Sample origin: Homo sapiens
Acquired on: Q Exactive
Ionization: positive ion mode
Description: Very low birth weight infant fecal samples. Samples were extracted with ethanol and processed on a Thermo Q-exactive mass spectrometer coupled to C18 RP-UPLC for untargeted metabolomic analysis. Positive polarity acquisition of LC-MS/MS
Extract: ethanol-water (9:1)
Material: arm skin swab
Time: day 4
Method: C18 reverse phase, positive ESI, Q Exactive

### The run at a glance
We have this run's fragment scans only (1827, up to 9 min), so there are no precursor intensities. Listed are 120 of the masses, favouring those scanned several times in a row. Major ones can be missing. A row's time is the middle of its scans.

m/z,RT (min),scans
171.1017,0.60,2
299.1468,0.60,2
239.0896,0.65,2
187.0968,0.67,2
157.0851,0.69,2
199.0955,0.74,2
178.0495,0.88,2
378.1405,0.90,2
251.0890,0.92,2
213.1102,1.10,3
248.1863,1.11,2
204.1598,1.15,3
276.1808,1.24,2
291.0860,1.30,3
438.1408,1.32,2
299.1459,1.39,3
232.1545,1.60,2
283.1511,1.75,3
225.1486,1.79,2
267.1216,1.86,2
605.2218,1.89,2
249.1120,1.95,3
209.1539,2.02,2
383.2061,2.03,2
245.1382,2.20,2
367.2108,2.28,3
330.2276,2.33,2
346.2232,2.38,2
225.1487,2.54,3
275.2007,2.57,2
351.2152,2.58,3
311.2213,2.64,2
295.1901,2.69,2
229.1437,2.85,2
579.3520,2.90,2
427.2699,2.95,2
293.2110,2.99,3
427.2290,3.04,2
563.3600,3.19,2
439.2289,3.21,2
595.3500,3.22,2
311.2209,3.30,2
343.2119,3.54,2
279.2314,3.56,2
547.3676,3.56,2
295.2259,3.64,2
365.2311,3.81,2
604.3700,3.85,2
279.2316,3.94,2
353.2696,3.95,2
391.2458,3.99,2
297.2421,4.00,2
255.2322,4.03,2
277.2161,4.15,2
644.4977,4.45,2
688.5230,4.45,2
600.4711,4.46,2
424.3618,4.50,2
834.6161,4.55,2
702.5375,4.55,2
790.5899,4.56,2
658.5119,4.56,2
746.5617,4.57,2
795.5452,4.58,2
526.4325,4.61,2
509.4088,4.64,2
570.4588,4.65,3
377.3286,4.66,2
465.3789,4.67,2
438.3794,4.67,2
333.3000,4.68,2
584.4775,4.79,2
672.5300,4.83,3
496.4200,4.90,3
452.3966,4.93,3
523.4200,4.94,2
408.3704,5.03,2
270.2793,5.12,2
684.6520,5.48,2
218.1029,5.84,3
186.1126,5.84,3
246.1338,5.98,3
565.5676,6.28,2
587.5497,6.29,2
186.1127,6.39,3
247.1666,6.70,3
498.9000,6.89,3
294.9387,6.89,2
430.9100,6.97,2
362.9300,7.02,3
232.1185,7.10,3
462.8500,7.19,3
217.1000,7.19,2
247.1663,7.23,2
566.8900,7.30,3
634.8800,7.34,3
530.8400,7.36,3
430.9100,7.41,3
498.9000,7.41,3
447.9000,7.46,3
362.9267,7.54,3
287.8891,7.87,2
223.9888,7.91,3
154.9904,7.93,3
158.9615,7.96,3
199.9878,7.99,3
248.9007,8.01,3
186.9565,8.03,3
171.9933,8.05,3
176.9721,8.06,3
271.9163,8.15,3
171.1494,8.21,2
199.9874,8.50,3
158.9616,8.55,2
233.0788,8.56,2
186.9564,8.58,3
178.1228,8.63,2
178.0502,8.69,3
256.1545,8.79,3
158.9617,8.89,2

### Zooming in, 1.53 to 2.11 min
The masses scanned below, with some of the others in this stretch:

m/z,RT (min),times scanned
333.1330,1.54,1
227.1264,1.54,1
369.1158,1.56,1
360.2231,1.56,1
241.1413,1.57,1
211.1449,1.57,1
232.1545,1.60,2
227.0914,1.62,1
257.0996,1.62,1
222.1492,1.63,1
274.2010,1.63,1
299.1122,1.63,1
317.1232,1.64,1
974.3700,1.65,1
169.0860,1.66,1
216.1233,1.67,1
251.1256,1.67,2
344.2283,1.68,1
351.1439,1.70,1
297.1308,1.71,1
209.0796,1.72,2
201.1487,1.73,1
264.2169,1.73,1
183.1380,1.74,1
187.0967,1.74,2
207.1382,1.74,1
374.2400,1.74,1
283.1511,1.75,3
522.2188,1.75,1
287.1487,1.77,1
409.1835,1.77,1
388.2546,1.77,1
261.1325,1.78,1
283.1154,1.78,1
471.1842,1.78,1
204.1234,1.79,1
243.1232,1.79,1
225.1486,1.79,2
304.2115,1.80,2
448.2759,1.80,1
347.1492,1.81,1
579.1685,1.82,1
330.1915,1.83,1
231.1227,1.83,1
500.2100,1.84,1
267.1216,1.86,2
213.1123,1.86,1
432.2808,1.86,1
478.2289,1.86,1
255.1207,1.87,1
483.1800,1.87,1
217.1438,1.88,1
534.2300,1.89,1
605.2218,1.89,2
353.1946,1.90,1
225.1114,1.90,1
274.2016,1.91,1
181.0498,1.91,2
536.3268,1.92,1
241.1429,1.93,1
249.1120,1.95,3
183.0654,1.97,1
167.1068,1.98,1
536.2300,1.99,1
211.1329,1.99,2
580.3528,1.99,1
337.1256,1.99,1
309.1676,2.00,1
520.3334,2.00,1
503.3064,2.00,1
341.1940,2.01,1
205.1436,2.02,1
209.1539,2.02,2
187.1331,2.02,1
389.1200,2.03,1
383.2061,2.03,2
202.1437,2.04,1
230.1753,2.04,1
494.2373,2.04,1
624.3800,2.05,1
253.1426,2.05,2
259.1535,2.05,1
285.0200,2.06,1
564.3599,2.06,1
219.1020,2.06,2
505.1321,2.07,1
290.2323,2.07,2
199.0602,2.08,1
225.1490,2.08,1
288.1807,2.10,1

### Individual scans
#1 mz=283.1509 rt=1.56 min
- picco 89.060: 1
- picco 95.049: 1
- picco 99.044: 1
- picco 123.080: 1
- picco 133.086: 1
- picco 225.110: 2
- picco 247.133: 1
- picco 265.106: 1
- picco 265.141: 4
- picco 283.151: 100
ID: C13H24NaO5+; most likely C13H24O5 as [M+Na]+. No structure assigned.
Annotated peaks: 283.151 C13H24NaO5+ (precursor); 265.141 C13H22NaO4+; 225.110 C10H18NaO4+; 133.086 C6H13O3+; 99.044 C5H7O2+; 95.049 C6H7O+; 89.060 C4H9O2+

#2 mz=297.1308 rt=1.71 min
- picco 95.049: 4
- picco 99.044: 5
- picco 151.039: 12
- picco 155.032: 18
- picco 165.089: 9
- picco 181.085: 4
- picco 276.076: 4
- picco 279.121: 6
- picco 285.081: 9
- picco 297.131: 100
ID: C13H22NaO6+; most likely C13H22O6 as [M+Na]+. No structure assigned.
Annotated peaks: 297.131 C13H22NaO6+ (precursor); 279.121 C13H20NaO5+; 165.089 C8H14NaO2+; 155.032 C5H8NaO4+; 151.039 C8H7O3+; 99.044 C5H7O2+; 95.049 C6H7O+

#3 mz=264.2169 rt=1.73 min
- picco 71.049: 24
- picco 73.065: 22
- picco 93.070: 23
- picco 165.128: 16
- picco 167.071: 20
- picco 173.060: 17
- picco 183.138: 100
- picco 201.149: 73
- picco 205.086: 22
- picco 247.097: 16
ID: Composition C13H30NO4+; not identified further.
Annotated peaks: 201.149 C11H21O3+; 183.138 C11H19O2+; 165.128 C11H17O+; 93.070 C7H9+; 73.065 C4H9O+; 71.049 C4H7O+

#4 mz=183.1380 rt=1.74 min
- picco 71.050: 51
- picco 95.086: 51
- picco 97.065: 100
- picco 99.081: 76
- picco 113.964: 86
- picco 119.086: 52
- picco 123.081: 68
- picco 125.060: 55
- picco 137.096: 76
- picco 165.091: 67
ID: Composition C11H19O2+; not identified further.
Annotated peaks: 137.096 C9H13O+; 125.060 C7H9O2+; 119.086 C9H11+; 99.081 C6H11O+; 97.065 C6H9O+; 95.086 C7H11+; 71.050 C4H7O+

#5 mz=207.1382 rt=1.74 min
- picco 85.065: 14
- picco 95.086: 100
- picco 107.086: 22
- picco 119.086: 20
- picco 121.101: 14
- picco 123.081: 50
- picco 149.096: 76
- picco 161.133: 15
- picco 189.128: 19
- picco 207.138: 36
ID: Composition C13H19O2+; not identified further.
Annotated peaks: 207.138 C13H19O2+ (precursor); 189.128 C13H17O+; 161.133 C12H17+; 149.096 C10H13O+; 121.101 C9H13+; 119.086 C9H11+; 107.086 C8H11+; 95.086 C7H11+; 85.065 C5H9O+

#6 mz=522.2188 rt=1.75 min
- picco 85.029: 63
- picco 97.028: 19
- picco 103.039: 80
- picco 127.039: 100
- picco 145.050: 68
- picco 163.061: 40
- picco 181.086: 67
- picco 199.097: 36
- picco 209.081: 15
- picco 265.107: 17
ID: C22H36NO13+; most likely C22H32O13 as [M+NH4]+. No structure assigned.
Annotated peaks: 265.107 C14H17O5+; 209.081 C11H13O4+; 199.097 C10H15O4+; 181.086 C10H13O3+; 163.061 C6H11O5+; 145.050 C6H9O4+; 127.039 C6H7O3+; 103.039 C4H7O3+; 97.028 C5H5O2+; 85.029 C4H5O2+

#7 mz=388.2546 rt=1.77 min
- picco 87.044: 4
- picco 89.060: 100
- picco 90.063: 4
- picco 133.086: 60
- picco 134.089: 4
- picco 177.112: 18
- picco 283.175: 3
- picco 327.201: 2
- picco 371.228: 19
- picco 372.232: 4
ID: Octaethylene glycol, OCCOCCOCCOCCOCCOCCOCCOCCO; C16H34O9, [M+NH4]+. No standard was run.
Annotated peaks: 371.228 C16H35O9+; 177.112 C8H17O4+; 133.086 C6H13O3+; 89.060 C4H9O2+
Candidates for C16H34O9 [M+NH4]+, with the chance of each: Octaethylene glycol, OCCOCCOCCOCCOCCOCCOCCOCCO (90%); other (10%)

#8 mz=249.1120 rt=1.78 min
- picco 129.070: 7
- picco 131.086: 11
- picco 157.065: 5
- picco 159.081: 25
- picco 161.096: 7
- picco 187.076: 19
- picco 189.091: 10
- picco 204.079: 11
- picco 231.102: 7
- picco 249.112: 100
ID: Composition C14H17O4+; not identified further.
Annotated peaks: 249.112 C14H17O4+ (precursor); 231.102 C14H15O3+; 204.079 C12H12O3+•; 189.091 C12H13O2+; 187.076 C12H11O2+; 161.096 C11H13O+; 159.081 C11H11O+; 157.065 C11H9O+; 131.086 C10H11+; 129.070 C10H9+

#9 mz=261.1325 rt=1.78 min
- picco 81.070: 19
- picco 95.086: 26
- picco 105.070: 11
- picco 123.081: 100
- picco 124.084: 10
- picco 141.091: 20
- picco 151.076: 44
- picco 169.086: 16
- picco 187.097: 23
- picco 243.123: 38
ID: Ion formula probably C12H21O6+. This ion alone may not settle the call.
Annotated peaks: 243.123 C12H19O5+; 187.097 C9H15O4+; 169.086 C9H13O3+; 151.076 C9H11O2+; 141.091 C8H13O2+; 105.070 C8H9+; 95.086 C7H11+; 81.070 C6H9+

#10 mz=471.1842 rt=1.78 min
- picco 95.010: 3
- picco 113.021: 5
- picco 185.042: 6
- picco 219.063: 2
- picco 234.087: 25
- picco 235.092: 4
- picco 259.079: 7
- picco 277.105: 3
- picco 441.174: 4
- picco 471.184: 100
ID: C20H32NaO11+; most likely C20H32O11 as [M+Na]+. No structure assigned.
Annotated peaks: 471.184 C20H32NaO11+ (precursor); 441.174 C19H30NaO10+; 277.105 C13H18NaO5+; 259.079 C9H16NaO7+; 234.087 C11H15NaO4+•; 219.063 C10H12NaO4+; 185.042 C6H10NaO5+; 113.021 C3H6NaO3+; 95.010 C3H4NaO2+
Candidates for C20H32O11 [M+Na]+, with the chance of each: COc1cc(CCCO)cc(OC)c1OC(CO)COC1OC(CO)C(O)C(O)C1O (in silico) (19%); COc1cc(OC(CO)COC2OC(CO)C(O)C(O)C2O)c(OC)cc1CCCO (13%); other (68%)

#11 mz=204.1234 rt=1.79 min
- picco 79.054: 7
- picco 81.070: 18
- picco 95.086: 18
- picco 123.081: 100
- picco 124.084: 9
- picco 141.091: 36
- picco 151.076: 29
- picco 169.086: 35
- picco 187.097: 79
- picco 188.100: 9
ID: Composition C9H18NO4+; not identified further.
Annotated peaks: 187.097 C9H15O4+; 169.086 C9H13O3+; 151.076 C9H11O2+; 141.091 C8H13O2+; 95.086 C7H11+; 81.070 C6H9+; 79.054 C6H7+

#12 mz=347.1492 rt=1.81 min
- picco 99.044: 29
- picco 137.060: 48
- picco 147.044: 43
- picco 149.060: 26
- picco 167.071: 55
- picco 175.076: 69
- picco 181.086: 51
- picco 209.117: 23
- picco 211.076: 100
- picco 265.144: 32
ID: C19H23O6+; most likely C19H22O6 as [M+H]+. No structure assigned.
Annotated peaks: 265.144 C15H21O4+; 211.076 C14H11O2+; 209.117 C12H17O3+; 181.086 C10H13O3+; 175.076 C11H11O2+; 167.071 C9H11O3+; 149.060 C9H9O2+; 147.044 C9H7O2+; 137.060 C8H9O2+; 99.044 C5H7O2+

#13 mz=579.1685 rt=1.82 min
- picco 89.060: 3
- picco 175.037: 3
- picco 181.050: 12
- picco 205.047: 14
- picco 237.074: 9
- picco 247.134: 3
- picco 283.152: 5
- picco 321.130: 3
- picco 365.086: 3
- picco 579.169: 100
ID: C25H32NaO14+; most likely C25H32O14 as [M+Na]+. No structure assigned.
Annotated peaks: 579.169 C25H32NaO14+ (precursor); 321.130 C15H22NaO6+; 283.152 C13H24NaO5+; 247.134 C15H19O3+; 237.074 C10H14NaO5+; 205.047 C9H10NaO4+; 181.050 C9H9O4+; 175.037 C8H8NaO3+; 89.060 C4H9O2+
Candidates for C25H32O14 [M+Na]+, with the chance of each: COc1cc(C(O)C(O)CO)ccc1OC1OC(COC(=O)c2cc(OC)c(O)c(OC)c2)C(O)C(O)C1O (in silico) (16%); other (84%)

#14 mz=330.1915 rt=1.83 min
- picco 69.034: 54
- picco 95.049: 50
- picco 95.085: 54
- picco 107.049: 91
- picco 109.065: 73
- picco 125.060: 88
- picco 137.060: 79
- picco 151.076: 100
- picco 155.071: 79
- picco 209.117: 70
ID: C16H28NO6+; most likely C16H24O6 as [M+NH4]+. No structure assigned.
Annotated peaks: 209.117 C12H17O3+; 155.071 C8H11O3+; 151.076 C9H11O2+; 137.060 C8H9O2+; 125.060 C7H9O2+; 109.065 C7H9O+; 107.049 C7H7O+; 95.085 C7H11+; 95.049 C6H7O+; 69.034 C4H5O+

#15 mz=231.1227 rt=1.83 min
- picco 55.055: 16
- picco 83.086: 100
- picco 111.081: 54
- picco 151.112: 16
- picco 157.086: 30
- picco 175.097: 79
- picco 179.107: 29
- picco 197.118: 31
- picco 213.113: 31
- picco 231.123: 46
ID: C11H19O5+; most likely C11H18O5 as [M+H]+. No structure assigned.
Annotated peaks: 231.123 C11H19O5+ (precursor); 213.113 C11H17O4+; 175.097 C8H15O4+; 157.086 C8H13O3+; 151.112 C10H15O+; 111.081 C7H11O+; 83.086 C6H11+; 55.055 C4H7+
Candidates for C11H18O5 [M+H]+, with the chance of each: 8-(oxiran-2-ylmethoxy)-8-oxooctanoic acid, O=C(O)CCCCCCC(=O)OCC1CO1 (12%); other (88%)

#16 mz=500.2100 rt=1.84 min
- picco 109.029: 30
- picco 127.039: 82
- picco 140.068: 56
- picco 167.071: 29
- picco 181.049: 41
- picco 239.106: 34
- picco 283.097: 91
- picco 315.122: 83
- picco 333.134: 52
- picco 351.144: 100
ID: Composition C21H35NNaO11+; not identified further. This ion alone may not settle the call.
Annotated peaks: 315.122 C18H19O5+; 181.049 C9H9O4+; 167.071 C9H11O3+; 140.068 C5H11NNaO2+; 127.039 C6H7O3+; 109.029 C6H5O2+

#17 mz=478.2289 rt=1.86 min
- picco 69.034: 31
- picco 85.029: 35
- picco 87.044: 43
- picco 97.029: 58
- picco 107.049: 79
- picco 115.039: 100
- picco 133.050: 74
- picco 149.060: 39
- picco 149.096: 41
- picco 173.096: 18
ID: [M+NH4]+ of C21H32O11; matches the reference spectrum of CC(CCc1ccc(O)cc1)OC1OC(COC2OCC(O)(CO)C2O)C(O)C(O)C1O. A positional isomer or stereoisomer could give the same spectrum.
Annotated peaks: 173.096 C12H13O+; 149.096 C10H13O+; 149.060 C9H9O2+; 133.050 C5H9O4+; 115.039 C5H7O3+; 107.049 C7H7O+; 97.029 C5H5O2+; 87.044 C4H7O2+; 85.029 C4H5O2+; 69.034 C4H5O+

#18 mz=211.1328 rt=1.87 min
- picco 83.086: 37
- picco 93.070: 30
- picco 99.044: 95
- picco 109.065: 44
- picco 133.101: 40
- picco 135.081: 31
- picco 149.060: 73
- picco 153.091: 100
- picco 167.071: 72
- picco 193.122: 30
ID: Composition C12H19O3+; not identified further.
Annotated peaks: 193.122 C12H17O2+; 167.071 C9H11O3+; 153.091 C9H13O2+; 149.060 C9H9O2+; 135.081 C9H11O+; 133.101 C10H13+; 109.065 C7H9O+; 99.044 C5H7O2+; 93.070 C7H9+; 83.086 C6H11+

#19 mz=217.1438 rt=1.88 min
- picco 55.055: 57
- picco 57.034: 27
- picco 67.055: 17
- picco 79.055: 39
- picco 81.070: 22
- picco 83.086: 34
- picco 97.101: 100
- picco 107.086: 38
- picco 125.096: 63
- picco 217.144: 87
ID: Composition C11H21O4+; not identified further.
Annotated peaks: 217.144 C11H21O4+ (precursor); 125.096 C8H13O+; 107.086 C8H11+; 97.101 C7H13+; 83.086 C6H11+; 81.070 C6H9+; 79.055 C6H7+; 67.055 C5H7+; 57.034 C3H5O+; 55.055 C4H7+

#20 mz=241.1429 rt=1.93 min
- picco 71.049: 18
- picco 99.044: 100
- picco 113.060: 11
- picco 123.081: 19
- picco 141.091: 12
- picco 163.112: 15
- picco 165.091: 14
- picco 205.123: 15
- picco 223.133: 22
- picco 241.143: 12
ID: Composition C13H21O4+; not identified further.
Annotated peaks: 241.143 C13H21O4+ (precursor); 223.133 C13H19O3+; 205.123 C13H17O2+; 165.091 C10H13O2+; 163.112 C11H15O+; 141.091 C8H13O2+; 113.060 C6H9O2+; 99.044 C5H7O2+; 71.049 C4H7O+

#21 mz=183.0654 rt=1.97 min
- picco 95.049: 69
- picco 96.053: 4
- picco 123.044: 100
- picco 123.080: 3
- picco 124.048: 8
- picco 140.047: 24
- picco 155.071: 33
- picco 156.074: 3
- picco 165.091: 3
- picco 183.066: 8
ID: C9H11O4+; most likely C9H10O4 as [M+H]+. No structure assigned.
Annotated peaks: 183.066 C9H11O4+ (precursor); 155.071 C8H11O3+; 140.047 C7H8O3+•; 123.044 C7H7O2+; 95.049 C6H7O+
Candidates for C9H10O4 [M+H]+, with the chance of each: Syringaldehyde, COc1cc(C=O)cc(OC)c1O (29%); 5-hydroxy-2,4-dimethoxybenzaldehyde, COc1cc(OC)c(C=O)cc1O (3%); 4-hydroxy-2,5-dimethoxybenzaldehyde, COc1cc(C=O)c(OC)cc1O (3%); other (65%)

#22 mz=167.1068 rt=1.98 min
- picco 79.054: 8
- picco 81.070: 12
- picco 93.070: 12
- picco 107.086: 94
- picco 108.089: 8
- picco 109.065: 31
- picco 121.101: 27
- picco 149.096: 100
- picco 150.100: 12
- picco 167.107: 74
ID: Composition C10H15O2+; not identified further.
Annotated peaks: 167.107 C10H15O2+ (precursor); 149.096 C10H13O+; 121.101 C9H13+; 109.065 C7H9O+; 107.086 C8H11+; 93.070 C7H9+; 81.070 C6H9+; 79.054 C6H7+

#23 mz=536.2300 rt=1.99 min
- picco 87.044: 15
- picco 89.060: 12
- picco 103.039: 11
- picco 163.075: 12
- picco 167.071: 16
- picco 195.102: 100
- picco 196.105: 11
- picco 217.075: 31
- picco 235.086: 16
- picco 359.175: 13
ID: Composition C23H38NO13+; not identified further.
Annotated peaks: 359.175 C20H25NO5+•; 235.086 C12H13NO4+•; 217.075 C12H11NO3+•; 195.102 C11H15O3+; 167.071 C9H11O3+; 163.075 C10H11O2+; 103.039 C4H7O3+; 89.060 C4H9O2+; 87.044 C4H7O2+

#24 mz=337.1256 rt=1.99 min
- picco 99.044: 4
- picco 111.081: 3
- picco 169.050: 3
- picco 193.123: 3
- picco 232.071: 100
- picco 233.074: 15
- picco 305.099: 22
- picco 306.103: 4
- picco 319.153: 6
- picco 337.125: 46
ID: C15H22NaO7+; most likely C15H22O7 as [M+Na]+. No structure assigned.
Annotated peaks: 337.125 C15H22NaO7+ (precursor); 305.099 C14H18NaO6+; 232.071 C11H13NaO4+•
Candidates for C15H22O7 [M+Na]+, with the chance of each: COc1cc(C=CCO)cc(OC)c1OC(CO)C(O)CO (in silico) (22%); other (78%)

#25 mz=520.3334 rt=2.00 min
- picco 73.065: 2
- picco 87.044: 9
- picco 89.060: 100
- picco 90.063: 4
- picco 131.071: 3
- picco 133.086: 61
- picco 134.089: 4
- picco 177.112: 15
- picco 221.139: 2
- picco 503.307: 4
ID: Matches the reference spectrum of undecaethylene glycol. Formula C22H46O12, ion [M+NH4]+, structure OCCOCCOCCOCCOCCOCCOCCOCCOCCOCCOCCO.
Annotated peaks: 503.307 C22H47O12+; 221.139 C10H21O5+; 177.112 C8H17O4+; 133.086 C6H13O3+; 131.071 C6H11O3+; 89.060 C4H9O2+; 87.044 C4H7O2+; 73.065 C4H9O+

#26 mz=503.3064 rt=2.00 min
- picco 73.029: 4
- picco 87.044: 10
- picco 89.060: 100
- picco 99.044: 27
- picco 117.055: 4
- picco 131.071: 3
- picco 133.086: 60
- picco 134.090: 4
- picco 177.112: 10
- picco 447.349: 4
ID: Comes out with scan 25, and the two masses fit one molecule, C22H46O12, as [M+NH4]+ there and [M+H]+ here. [M+H]+ of undecaethylene glycol (C22H46O12); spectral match. C(COCCOCCOCCOCCOCCO)OCCOCCOCCOCCOCCO No standard was run, so an isomer is possible.
Annotated peaks: 177.112 C8H17O4+; 133.086 C6H13O3+; 131.071 C6H11O3+; 89.060 C4H9O2+; 87.044 C4H7O2+

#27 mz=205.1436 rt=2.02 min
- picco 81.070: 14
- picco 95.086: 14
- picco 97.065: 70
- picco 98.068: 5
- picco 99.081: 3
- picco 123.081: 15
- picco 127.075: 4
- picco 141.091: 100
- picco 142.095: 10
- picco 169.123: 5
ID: C10H21O4+; most likely C10H20O4 as [M+H]+. No structure assigned.
Annotated peaks: 169.123 C10H17O2+; 141.091 C8H13O2+; 97.065 C6H9O+; 95.086 C7H11+; 81.070 C6H9+

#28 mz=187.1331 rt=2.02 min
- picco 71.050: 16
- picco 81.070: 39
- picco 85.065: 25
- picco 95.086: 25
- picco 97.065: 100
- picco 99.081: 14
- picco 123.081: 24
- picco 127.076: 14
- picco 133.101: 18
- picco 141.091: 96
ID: Appears at about the same time as scan 27, and together they fit one molecule, C10H20O4, as [M+H]+ there and [M+H-H2O]+ here. So this ion is probably C10H19O3+.
Annotated peaks: 141.091 C8H13O2+; 133.101 C10H13+; 127.076 C7H11O2+; 99.081 C6H11O+; 97.065 C6H9O+; 95.086 C7H11+; 85.065 C5H9O+; 81.070 C6H9+; 71.050 C4H7O+
Candidates for C10H18O3 [M+H]+, with the chance of each: ethyl 3-(oxan-3-yl)propanoate, CCOC(=O)CCC1CCCOC1 (9%); ethyl 2-(2-methyloxan-4-yl)acetate, CCOC(=O)CC1CCOC(C)C1 (4%); other (87%)

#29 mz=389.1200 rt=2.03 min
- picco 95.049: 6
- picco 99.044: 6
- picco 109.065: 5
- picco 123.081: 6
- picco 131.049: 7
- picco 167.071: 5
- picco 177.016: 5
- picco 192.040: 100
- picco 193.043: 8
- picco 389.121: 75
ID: C18H22NaO8+; most likely C18H22O8 as [M+Na]+. No structure assigned.
Annotated peaks: 389.121 C18H22NaO8+ (precursor); 192.040 C8H9NaO4+•; 177.016 C7H6NaO4+; 167.071 C9H11O3+; 131.049 C9H7O+; 109.065 C7H9O+; 99.044 C5H7O2+; 95.049 C6H7O+

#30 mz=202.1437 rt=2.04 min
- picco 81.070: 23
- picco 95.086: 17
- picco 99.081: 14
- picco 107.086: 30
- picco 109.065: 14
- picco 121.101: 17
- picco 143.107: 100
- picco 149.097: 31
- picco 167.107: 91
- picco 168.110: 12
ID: C10H20NO3+; most likely C10H16O3 as [M+NH4]+. No structure assigned.
Annotated peaks: 167.107 C10H15O2+; 149.097 C10H13O+; 143.107 C8H15O2+; 121.101 C9H13+; 109.065 C7H9O+; 107.086 C8H11+; 99.081 C6H11O+; 95.086 C7H11+; 81.070 C6H9+

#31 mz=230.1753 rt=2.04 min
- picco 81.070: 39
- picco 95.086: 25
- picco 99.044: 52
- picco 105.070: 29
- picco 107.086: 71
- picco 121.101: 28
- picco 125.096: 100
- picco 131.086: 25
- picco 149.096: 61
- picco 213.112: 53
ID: Composition C12H24NO3+; not identified further.
Annotated peaks: 149.096 C10H13O+; 131.086 C10H11+; 125.096 C8H13O+; 121.101 C9H13+; 107.086 C8H11+; 105.070 C8H9+; 99.044 C5H7O2+; 95.086 C7H11+; 81.070 C6H9+

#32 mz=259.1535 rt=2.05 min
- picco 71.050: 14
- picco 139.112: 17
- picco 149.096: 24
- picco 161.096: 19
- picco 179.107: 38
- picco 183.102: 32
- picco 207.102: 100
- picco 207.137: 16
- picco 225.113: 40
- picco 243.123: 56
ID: Composition C13H23O5+; not identified further. This ion alone may not settle the call.
Annotated peaks: 243.123 C12H19O5+; 225.113 C12H17O4+; 207.102 C12H15O3+; 183.102 C10H15O3+; 179.107 C11H15O2+; 161.096 C11H13O+; 149.096 C10H13O+; 139.112 C9H15O+; 71.050 C4H7O+

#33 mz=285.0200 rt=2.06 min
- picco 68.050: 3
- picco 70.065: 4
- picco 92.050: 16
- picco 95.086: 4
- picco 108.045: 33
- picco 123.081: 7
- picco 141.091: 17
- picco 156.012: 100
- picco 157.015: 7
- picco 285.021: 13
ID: Tentative: Sulfachloropyridazine (C10H9ClN4O2S, [M+H]+), c1cc(Cl)nnc1NS(=O)(=O)c1ccc(N)cc1, or a close isomer. Ambiguous: Sulfaclozine (Nc1ccc(S(=O)(=O)Nc2cncc(Cl)n2)cc1) fits too.
Annotated peaks: 285.021 C10H10ClN4O2S+ (precursor); 156.012 C6H6NO2S+; 108.045 C6H6NO+; 92.050 C6H6N+; 68.050 C4H6N+

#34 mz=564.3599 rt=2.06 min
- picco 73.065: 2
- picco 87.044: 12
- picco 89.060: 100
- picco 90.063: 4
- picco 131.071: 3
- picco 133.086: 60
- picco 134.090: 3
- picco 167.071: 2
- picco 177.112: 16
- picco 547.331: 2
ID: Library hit: dodecaethylene glycol; C24H50O13; [M+NH4]+; O(CCOCCOCCOCCO)CCOCCOCCOCCOCCOCCOCCOCCO.
Annotated peaks: 547.331 C24H51O13+; 177.112 C8H17O4+; 133.086 C6H13O3+; 131.071 C6H11O3+; 89.060 C4H9O2+; 87.044 C4H7O2+; 73.065 C4H9O+

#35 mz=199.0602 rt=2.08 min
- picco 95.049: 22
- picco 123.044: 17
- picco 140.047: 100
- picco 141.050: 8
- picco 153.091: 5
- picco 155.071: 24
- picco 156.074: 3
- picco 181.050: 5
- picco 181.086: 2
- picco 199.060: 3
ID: C9H10O5, seen as [M+H]+. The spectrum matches Syringic acid, COc1cc(C(=O)O)cc(OC)c1O (MSI level 2).
Annotated peaks: 199.060 C9H11O5+ (precursor); 181.050 C9H9O4+; 155.071 C8H11O3+; 140.047 C7H8O3+•; 123.044 C7H7O2+; 95.049 C6H7O+

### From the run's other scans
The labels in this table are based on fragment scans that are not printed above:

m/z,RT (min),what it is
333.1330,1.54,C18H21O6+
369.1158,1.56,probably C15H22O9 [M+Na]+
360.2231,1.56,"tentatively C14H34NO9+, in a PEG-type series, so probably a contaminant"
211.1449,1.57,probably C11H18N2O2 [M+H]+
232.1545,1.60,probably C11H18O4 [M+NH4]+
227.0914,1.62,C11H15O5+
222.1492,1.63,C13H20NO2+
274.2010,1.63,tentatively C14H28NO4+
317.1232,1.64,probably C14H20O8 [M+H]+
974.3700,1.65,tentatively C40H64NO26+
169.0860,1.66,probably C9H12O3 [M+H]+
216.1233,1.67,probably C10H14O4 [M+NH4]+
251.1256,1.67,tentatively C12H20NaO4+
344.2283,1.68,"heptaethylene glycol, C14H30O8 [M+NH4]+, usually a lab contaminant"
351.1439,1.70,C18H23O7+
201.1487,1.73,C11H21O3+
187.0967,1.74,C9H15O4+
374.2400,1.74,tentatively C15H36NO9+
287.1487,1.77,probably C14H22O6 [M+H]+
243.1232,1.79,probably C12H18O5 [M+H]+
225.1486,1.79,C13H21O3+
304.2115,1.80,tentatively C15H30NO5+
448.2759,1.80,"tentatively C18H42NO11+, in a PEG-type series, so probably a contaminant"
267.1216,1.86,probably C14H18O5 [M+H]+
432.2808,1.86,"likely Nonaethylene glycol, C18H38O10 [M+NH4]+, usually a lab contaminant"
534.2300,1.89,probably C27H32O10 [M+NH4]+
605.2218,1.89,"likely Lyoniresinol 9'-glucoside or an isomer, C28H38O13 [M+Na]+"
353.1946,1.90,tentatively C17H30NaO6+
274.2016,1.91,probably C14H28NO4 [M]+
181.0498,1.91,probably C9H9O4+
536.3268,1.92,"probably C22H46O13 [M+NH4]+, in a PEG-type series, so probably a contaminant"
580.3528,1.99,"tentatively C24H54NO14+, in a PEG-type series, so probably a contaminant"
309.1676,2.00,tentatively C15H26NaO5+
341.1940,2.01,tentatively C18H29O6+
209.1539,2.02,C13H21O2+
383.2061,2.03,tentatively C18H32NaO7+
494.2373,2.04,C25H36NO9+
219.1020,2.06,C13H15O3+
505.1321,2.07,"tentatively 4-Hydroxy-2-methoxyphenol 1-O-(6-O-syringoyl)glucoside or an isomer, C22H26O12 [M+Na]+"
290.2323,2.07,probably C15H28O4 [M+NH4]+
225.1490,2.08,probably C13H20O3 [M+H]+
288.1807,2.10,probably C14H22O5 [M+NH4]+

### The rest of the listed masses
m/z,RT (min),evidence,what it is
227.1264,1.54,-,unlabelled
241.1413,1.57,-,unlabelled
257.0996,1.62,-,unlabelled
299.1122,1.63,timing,probably [M+H-H2O]+ of the molecule that gives 317.1232 (C14H20O8)
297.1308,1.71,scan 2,probably C13H22O6 [M+Na]+
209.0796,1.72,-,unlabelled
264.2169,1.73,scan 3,C13H30NO4+
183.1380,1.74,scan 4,C11H19O2+
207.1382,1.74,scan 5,C13H19O2+
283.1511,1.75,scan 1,probably C13H24O5 [M+Na]+
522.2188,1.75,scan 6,probably C22H32O13 [M+NH4]+
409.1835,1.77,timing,"probably [M+K]+ of the molecule that gives 388.2546 (Octaethylene glycol), usually a lab contaminant"
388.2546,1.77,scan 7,"Octaethylene glycol, C16H34O9 [M+NH4]+, usually a lab contaminant"
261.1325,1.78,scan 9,tentatively C12H21O6+
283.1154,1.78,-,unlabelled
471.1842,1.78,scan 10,probably C20H32O11 [M+Na]+
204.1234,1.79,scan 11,C9H18NO4+
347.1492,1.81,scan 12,probably C19H22O6 [M+H]+
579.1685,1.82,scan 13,probably C25H32O14 [M+Na]+
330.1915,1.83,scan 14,probably C16H24O6 [M+NH4]+
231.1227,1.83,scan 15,probably C11H18O5 [M+H]+
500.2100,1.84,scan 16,probably C21H35NNaO11+
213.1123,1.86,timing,probably [M+H-H2O]+ of the molecule that gives 231.1227 (C11H18O5)
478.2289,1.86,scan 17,"putatively CC(CCc1ccc(O)cc1)OC1OC(COC2OCC(O)(CO)C2O)C(O)C(O)C1O or an isomer, C21H32O11 [M+NH4]+"
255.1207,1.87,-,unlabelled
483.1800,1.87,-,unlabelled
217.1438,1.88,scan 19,C11H21O4+
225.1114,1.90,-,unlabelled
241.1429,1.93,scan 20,C13H21O4+
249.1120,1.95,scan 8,C14H17O4+
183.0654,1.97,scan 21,probably C9H10O4 [M+H]+
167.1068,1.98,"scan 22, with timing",probably [M+H-H2O]+ of the molecule that gives 202.1437 (C10H16O3)
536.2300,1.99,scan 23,C23H38NO13+
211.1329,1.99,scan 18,C12H19O3+
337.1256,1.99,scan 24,probably C15H22O7 [M+Na]+
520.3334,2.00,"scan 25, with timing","probably [M+NH4]+ of the molecule that gives 503.3064 (putatively undecaethylene glycol), usually a lab contaminant"
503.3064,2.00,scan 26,"putatively undecaethylene glycol, C22H46O12 [M+H]+, usually a lab contaminant"
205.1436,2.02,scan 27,probably C10H20O4 [M+H]+
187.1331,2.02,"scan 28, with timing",probably [M+H-H2O]+ of the molecule that gives 205.1436 (C10H20O4)
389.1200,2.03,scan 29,probably C18H22O8 [M+Na]+
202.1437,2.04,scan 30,probably C10H16O3 [M+NH4]+
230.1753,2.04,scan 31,C12H24NO3+
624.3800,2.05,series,"likely an ethoxylated polymer, one of a series 44.026 Da apart in neutral mass"
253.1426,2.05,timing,probably [M+H-H2O]+ of the molecule that gives 288.1807 (C14H22O5)
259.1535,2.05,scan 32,probably C13H23O5+
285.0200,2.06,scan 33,"tentatively Sulfachloropyridazine or an isomer, C10H9ClN4O2S [M+H]+, often an added standard"
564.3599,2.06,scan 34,"putatively dodecaethylene glycol, C24H50O13 [M+NH4]+, usually a lab contaminant"
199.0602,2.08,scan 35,"putatively Syringic acid, C9H10O5 [M+H]+"

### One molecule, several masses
- At 1.64 min, 2 masses probably come from one molecule, C14H20O8: 317.1232 [M+H]+ and 299.1122 [M+H-H2O]+.
- At 1.77 min, 2 masses probably come from one molecule, Octaethylene glycol (C16H34O9), usually a lab contaminant: 388.2546 [M+NH4]+ and 409.1835 [M+K]+.
- At 1.83 min, 2 masses probably come from one molecule, C11H18O5: 231.1227 [M+H]+ and 213.1123 [M+H-H2O]+.
- At 2.00 min, 2 masses probably come from one molecule, putatively undecaethylene glycol (C22H46O12), usually a lab contaminant: 503.3064 [M+H]+ and 520.3334 [M+NH4]+.
- At 2.02 min, 2 masses probably come from one molecule, C10H20O4: 205.1436 [M+H]+ and 187.1331 [M+H-H2O]+.
- At 2.04 min, 2 masses probably come from one molecule, C10H16O3: 202.1437 [M+NH4]+ and 167.1068 [M+H-H2O]+.
- At 2.10 min, 2 masses probably come from one molecule, C14H22O5: 288.1807 [M+NH4]+ and 253.1426 [M+H-H2O]+.